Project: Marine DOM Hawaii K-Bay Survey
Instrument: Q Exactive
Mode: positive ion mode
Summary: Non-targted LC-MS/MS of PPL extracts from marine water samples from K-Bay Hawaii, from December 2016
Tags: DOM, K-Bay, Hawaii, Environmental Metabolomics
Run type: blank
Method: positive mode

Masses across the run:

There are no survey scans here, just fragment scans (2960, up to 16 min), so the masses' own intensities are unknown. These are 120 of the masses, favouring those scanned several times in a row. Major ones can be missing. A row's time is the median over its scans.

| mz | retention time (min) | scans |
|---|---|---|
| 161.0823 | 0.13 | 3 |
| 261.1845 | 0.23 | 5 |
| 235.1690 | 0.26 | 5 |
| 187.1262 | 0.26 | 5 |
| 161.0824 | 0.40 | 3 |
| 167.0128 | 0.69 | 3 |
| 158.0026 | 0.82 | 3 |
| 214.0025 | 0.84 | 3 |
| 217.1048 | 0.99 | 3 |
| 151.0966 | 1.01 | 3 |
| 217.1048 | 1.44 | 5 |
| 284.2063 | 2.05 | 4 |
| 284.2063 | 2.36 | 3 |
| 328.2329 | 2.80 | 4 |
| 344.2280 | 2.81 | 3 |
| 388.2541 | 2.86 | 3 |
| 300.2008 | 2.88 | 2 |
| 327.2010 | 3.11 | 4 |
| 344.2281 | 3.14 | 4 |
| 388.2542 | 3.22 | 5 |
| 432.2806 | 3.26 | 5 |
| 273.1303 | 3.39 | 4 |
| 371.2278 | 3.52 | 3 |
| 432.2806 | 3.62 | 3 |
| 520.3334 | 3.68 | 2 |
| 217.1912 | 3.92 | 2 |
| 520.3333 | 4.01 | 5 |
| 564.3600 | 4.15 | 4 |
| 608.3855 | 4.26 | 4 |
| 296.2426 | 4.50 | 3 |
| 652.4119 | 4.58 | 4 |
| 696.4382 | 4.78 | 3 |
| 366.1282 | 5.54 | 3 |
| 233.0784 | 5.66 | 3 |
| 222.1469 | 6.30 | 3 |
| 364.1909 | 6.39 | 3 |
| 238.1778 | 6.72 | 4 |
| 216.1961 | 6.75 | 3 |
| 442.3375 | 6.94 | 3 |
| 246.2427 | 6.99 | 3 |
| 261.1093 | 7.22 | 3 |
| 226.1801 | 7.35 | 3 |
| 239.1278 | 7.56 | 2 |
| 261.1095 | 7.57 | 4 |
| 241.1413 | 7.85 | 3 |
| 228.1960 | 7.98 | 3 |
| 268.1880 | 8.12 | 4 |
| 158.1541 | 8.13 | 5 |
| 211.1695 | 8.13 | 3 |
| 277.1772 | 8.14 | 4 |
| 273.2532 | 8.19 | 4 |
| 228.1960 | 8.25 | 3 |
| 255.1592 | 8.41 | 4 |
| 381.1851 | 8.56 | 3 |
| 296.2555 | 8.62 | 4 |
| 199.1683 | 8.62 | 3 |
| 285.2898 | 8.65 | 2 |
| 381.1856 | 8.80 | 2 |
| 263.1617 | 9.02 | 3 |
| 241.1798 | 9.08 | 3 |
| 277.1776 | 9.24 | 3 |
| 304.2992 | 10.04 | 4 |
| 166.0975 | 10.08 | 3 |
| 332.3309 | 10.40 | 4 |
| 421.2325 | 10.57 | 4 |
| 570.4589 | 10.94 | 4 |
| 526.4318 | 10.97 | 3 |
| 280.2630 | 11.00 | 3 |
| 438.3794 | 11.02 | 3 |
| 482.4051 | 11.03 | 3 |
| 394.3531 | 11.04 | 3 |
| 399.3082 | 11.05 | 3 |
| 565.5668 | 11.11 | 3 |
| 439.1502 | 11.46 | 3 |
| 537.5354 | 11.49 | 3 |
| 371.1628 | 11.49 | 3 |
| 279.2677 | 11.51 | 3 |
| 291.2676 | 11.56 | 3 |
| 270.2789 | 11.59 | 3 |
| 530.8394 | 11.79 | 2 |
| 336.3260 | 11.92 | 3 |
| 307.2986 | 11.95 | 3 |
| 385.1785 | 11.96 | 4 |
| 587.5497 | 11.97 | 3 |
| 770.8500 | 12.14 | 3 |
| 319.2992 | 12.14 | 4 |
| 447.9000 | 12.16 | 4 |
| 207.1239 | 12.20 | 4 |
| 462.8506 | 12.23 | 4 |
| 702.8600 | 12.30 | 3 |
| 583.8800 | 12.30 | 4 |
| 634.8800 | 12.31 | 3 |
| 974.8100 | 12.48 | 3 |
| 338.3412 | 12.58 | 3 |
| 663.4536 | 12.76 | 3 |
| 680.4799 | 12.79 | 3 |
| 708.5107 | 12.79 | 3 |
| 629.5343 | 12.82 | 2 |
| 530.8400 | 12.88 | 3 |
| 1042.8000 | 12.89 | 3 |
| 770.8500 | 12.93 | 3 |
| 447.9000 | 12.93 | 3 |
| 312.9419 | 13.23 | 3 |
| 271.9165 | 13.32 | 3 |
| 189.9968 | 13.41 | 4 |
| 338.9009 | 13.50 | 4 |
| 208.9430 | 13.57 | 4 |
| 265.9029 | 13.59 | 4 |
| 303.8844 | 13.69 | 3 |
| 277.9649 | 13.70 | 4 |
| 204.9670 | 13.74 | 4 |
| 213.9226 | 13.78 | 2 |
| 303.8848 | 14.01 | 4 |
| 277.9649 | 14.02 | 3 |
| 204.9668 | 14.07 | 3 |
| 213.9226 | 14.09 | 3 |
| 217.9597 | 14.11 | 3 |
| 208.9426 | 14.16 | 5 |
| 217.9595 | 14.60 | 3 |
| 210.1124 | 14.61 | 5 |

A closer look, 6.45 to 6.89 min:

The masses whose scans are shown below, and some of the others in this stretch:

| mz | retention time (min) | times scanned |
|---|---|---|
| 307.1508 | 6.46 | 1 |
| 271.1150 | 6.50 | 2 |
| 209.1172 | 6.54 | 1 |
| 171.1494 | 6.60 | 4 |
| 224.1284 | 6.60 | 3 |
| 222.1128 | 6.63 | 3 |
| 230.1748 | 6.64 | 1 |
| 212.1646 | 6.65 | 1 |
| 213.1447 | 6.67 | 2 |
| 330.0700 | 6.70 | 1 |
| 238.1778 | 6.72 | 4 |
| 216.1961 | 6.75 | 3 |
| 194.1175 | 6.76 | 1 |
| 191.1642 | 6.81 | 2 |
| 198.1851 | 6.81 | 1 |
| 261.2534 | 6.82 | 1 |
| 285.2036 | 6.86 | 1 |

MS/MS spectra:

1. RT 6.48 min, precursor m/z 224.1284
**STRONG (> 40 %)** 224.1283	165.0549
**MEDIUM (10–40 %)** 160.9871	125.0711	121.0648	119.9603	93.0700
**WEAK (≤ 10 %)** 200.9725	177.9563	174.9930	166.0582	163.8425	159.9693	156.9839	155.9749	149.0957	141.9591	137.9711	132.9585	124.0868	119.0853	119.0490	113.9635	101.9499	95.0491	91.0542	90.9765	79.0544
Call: The ion is C12H18NO3+.
Annotated peaks: 79.0544 C6H7+; 91.0542 C7H7+; 93.0700 C7H9+; 95.0491 C6H7O+; 119.0853 C9H11+; 121.0648 C8H9O+; 165.0549 C9H9O3+; 224.1283 precursor

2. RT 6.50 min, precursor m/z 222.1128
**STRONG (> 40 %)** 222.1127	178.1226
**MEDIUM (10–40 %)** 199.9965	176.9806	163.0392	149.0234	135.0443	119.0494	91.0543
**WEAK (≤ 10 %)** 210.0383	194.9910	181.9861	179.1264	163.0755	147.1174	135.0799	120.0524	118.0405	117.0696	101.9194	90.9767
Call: Tentative composition C12H16NO3+.
Annotated peaks: 91.0543 C7H7+; 119.0494 C8H7O+; 135.0443 C8H7O2+; 135.0799 C9H11O+; 149.0234 C8H5O3+; 163.0392 C9H7O3+; 163.0755 C10H11O2+; 178.1226 C11H16NO+; 222.1127 precursor

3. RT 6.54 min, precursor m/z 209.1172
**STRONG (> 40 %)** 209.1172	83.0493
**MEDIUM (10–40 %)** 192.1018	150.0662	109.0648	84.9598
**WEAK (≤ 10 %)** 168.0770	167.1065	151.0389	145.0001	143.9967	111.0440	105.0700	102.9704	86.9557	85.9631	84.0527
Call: The ion is C12H17O3+.
Annotated peaks: 83.0493 C5H7O+; 105.0700 C8H9+; 109.0648 C7H9O+; 111.0440 C6H7O2+; 151.0389 C8H7O3+; 167.1065 C10H15O2+; 209.1172 precursor

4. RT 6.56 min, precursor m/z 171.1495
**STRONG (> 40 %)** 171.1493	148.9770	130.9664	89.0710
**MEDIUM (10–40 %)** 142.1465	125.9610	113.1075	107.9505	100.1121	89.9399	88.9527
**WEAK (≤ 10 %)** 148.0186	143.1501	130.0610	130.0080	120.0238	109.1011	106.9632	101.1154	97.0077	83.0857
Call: Likely formula C9H18N2O ([M+H]+, ion C9H19N2O+). Much of the strong signal is not assigned to this ion.

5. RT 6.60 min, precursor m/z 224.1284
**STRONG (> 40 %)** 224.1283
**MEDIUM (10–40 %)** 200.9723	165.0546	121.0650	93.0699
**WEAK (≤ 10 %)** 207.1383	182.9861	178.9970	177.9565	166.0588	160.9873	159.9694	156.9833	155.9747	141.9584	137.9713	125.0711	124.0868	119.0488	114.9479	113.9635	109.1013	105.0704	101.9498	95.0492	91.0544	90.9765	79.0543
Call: The ion is C12H18NO3+.
Annotated peaks: 79.0543 C6H7+; 91.0544 C7H7+; 93.0699 C7H9+; 95.0492 C6H7O+; 105.0704 C8H9+; 109.1013 C8H13+; 119.0488 C8H7O+; 121.0650 C8H9O+; 165.0546 C9H9O3+; 224.1283 precursor

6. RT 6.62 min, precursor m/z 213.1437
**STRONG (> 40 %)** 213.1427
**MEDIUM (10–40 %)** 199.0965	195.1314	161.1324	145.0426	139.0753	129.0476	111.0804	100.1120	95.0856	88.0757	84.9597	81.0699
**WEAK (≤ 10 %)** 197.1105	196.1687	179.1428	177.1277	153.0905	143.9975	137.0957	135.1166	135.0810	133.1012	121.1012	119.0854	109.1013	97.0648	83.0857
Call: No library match. No confident formula. By mass alone: 135.1166 C10H15+, 121.1012 C9H13+, 109.1013 C8H13+, 100.1120 C6H14N+, 95.0856 C7H11+, 83.0857 C6H11+, 81.0699 C6H9+.

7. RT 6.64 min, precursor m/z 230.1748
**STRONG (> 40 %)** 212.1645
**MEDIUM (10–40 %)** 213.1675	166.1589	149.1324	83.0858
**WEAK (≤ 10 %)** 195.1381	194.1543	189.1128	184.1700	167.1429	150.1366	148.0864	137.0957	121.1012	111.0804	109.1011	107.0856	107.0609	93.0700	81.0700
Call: Likely formula C12H23NO3 ([M+H]+, ion C12H24NO3+). Likely class: Fatty Acyls.
Ranked candidates for C12H23NO3 [M+H]+: 12-amino-12-oxododecanoic acid, NC(=O)CCCCCCCCCCC(=O)O (in silico) 0.21; not listed 0.79
Annotated peaks: 81.0700 C6H9+; 83.0858 C6H11+; 111.0804 C7H11O+; 121.1012 C9H13+; 149.1324 C11H17+; 166.1589 C11H20N+; 167.1429 C11H19O+; 184.1700 C11H22NO+; 195.1381 C12H19O2+; 212.1645 C12H22NO2+

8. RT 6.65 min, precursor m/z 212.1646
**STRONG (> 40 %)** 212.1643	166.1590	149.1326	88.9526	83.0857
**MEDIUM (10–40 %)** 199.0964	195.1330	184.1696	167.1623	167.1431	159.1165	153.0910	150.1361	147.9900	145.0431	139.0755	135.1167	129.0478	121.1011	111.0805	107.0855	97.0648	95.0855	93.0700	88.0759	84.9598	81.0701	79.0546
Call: Appears at about the same time as scan 7, and together they fit one molecule, C12H23NO3, as [M+H]+ there and [M+H-H2O]+ here. That would make the ion C12H22NO2+.
Ranked candidates: azacyclotridecane-2,13-dione, O=C1CCCCCCCCCCC(=O)N1 as [M+H]+ 0.16; 12-amino-12-oxododecanoic acid, NC(=O)CCCCCCCCCCC(=O)O as [M+H-H2O]+ (in silico) 0.09; not listed 0.75
Annotated peaks: 79.0546 C6H7+; 81.0701 C6H9+; 83.0857 C6H11+; 88.0759 C4H10NO+; 93.0700 C7H9+; 95.0855 C7H11+; 97.0648 C6H9O+; 107.0855 C8H11+; 111.0805 C7H11O+; 121.1011 C9H13+; 135.1167 C10H15+; 139.0755 C8H11O2+; 149.1326 C11H17+; 153.0910 C9H13O2+; 159.1165 C12H15+; 166.1590 C11H20N+; 167.1431 C11H19O+; 184.1696 C11H22NO+; 212.1643 precursor

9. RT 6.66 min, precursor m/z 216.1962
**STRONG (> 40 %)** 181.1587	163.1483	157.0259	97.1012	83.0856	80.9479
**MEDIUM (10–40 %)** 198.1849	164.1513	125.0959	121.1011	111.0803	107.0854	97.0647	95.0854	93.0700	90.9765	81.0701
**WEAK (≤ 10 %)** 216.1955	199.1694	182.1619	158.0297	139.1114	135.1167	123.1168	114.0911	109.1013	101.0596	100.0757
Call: The ion is C12H26NO2+.
Annotated peaks: 81.0701 C6H9+; 83.0856 C6H11+; 93.0700 C7H9+; 95.0854 C7H11+; 97.0647 C6H9O+; 97.1012 C7H13+; 101.0596 C5H9O2+; 107.0854 C8H11+; 109.1013 C8H13+; 111.0803 C7H11O+; 121.1011 C9H13+; 123.1168 C9H15+; 135.1167 C10H15+; 139.1114 C9H15O+; 163.1483 C12H19+; 181.1587 C12H21O+; 198.1849 C12H24NO+; 199.1694 C12H23O2+; 216.1955 precursor

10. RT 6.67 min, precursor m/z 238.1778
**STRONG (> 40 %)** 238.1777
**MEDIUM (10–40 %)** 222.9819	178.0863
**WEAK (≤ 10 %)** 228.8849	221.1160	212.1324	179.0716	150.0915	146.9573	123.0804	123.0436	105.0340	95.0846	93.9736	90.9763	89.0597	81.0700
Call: Tentative composition C12H25NNaO2+. A better scan would help confirm this.

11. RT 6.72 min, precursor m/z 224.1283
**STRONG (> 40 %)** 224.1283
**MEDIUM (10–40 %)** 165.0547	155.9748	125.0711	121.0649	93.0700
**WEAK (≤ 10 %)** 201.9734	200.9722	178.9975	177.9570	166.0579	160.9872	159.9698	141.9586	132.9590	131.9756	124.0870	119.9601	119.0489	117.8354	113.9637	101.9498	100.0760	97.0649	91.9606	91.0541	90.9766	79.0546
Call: The ion is C12H18NO3+.
Annotated peaks: 79.0546 C6H7+; 91.0541 C7H7+; 93.0700 C7H9+; 97.0649 C6H9O+; 100.0760 C5H10NO+; 119.0489 C8H7O+; 121.0649 C8H9O+; 165.0547 C9H9O3+; 224.1283 precursor

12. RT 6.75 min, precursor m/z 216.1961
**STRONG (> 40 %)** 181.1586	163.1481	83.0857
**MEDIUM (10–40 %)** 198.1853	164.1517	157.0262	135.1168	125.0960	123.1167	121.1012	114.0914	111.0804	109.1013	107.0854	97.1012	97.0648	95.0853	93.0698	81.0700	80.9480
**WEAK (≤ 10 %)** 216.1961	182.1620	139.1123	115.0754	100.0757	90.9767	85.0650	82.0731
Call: Level 3: related to the [M+H]+ ion of 3-hydroxylauric acid, CCCCCCCCCC(O)CC(=O)O, with +HN -O (-0.9840 Da). Ion C12H26NO2+, neutral C12H25NO2. Suggests O replaced by NH (such as acid to amide). The formula is firmer than the structure.
Annotated peaks: 81.0700 C6H9+; 83.0857 C6H11+; 85.0650 C5H9O+; 93.0698 C7H9+; 95.0853 C7H11+; 97.0648 C6H9O+; 97.1012 C7H13+; 100.0757 C5H10NO+; 107.0854 C8H11+; 109.1013 C8H13+; 111.0804 C7H11O+; 114.0914 C6H12NO+; 115.0754 C6H11O2+; 121.1012 C9H13+; 123.1167 C9H15+; 135.1168 C10H15+; 139.1123 C9H15O+; 163.1481 C12H19+; 181.1586 C12H21O+; 198.1853 C12H24NO+; 216.1961 precursor

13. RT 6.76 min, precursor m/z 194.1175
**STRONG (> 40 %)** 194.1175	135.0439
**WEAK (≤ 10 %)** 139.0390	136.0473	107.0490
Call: The ion is C11H16NO2+.
Annotated peaks: 107.0490 C7H7O+; 135.0439 C8H7O2+; 194.1175 precursor

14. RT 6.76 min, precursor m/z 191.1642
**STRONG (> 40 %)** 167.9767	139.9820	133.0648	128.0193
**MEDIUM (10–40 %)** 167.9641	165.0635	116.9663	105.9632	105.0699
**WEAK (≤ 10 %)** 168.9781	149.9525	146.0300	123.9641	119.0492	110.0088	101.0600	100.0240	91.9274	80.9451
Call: Tentative composition C10H23O3+. A better scan would help confirm this. Much of the strong signal is not assigned to this ion.

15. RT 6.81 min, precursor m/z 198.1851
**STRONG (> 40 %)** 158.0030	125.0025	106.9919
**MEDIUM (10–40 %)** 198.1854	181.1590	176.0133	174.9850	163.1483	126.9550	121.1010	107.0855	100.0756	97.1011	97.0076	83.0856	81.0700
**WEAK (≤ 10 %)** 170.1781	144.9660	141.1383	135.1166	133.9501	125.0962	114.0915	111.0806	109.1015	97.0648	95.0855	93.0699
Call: Comes out with scan 12, and together they fit one molecule, C12H25NO2, as [M+H]+ there and [M+H-H2O]+ here. The ion is then C12H24NO+.

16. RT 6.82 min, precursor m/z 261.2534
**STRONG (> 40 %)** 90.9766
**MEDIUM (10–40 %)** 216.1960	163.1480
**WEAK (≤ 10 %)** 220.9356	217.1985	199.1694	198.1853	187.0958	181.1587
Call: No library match. No confident formula. Precursor loses C2H7N to 216.1960.

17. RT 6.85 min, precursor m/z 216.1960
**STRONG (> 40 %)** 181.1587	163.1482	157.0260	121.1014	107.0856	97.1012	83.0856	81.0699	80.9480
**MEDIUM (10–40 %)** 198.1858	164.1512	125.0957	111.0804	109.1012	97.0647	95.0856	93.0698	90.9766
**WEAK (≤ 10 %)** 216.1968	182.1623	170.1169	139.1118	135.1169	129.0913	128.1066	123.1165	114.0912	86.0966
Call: The ion is C12H26NO2+.
Ranked candidates for C12H25NO2 [M+H]+: 12-hydroxydodecanamide, NC(=O)CCCCCCCCCCCO 0.14; 3-hydroxydodecanamide, CCCCCCCCCC(O)CC(N)=O 0.07; not listed 0.79
Annotated peaks: 81.0699 C6H9+; 83.0856 C6H11+; 86.0966 C5H12N+; 93.0698 C7H9+; 95.0856 C7H11+; 97.0647 C6H9O+; 97.1012 C7H13+; 107.0856 C8H11+; 109.1012 C8H13+; 111.0804 C7H11O+; 114.0912 C6H12NO+; 121.1014 C9H13+; 123.1165 C9H15+; 128.1066 C7H14NO+; 129.0913 C7H13O2+; 135.1169 C10H15+; 139.1118 C9H15O+; 163.1482 C12H19+; 181.1587 C12H21O+; 198.1858 C12H24NO+; 216.1968 precursor

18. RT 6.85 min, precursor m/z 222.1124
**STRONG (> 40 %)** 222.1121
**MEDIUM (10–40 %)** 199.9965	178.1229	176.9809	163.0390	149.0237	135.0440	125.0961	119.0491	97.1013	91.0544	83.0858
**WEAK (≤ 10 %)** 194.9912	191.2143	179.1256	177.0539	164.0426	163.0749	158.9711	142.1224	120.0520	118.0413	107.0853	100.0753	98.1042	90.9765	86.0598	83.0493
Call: Tentative composition C12H16NO3+.
Annotated peaks: 83.0493 C5H7O+; 83.0858 C6H11+; 86.0598 C4H8NO+; 91.0544 C7H7+; 97.1013 C7H13+; 100.0753 C5H10NO+; 107.0853 C8H11+; 119.0491 C8H7O+; 125.0961 C8H13O+; 135.0440 C8H7O2+; 149.0237 C8H5O3+; 163.0390 C9H7O3+; 163.0749 C10H11O2+; 177.0539 C10H9O3+; 178.1229 C11H16NO+; 222.1121 precursor

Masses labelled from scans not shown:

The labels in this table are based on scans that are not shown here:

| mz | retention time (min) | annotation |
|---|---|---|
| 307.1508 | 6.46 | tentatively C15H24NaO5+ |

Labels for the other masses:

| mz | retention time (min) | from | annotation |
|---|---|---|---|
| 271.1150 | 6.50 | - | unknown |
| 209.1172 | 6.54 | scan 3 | C12H17O3+ |
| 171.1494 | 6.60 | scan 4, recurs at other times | probably C9H18N2O [M+H]+ (the spectrum may be mixed) (perhaps background, or a peak's tail) |
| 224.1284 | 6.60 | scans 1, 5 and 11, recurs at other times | C12H18NO3+ (perhaps background, or a peak's tail) |
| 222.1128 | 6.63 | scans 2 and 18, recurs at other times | tentatively C12H16NO3+ (perhaps background, or a peak's tail) |
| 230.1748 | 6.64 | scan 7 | probably C12H23NO3 [M+H]+ |
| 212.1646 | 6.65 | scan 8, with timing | probably [M+H-H2O]+ of the molecule that gives 230.1748 (C12H23NO3) |
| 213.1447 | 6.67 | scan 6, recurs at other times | unknown (perhaps background, or a peak's tail) |
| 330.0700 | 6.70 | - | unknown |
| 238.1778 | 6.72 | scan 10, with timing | probably [M+Na]+ of the molecule that gives 216.1961 (C12H25NO2) |
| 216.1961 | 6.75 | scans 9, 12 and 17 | probably C12H25NO2 [M+H]+ |
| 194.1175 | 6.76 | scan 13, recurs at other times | C11H16NO2+ (perhaps background, or a peak's tail) |
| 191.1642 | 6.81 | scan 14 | tentatively C10H23O3+ (the spectrum may be mixed) |
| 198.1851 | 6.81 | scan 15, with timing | probably [M+H-H2O]+ of the molecule that gives 216.1961 (C12H25NO2) |
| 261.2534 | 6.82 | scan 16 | unknown |
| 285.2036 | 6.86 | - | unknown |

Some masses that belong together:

- At 6.64 min, 2 masses probably come from one molecule, C12H23NO3: 230.1748 [M+H]+ and 212.1646 [M+H-H2O]+.
- At 6.75 min, 3 masses probably come from one molecule, C12H25NO2: 216.1961 [M+H]+, 238.1778 [M+Na]+ and 198.1851 [M+H-H2O]+.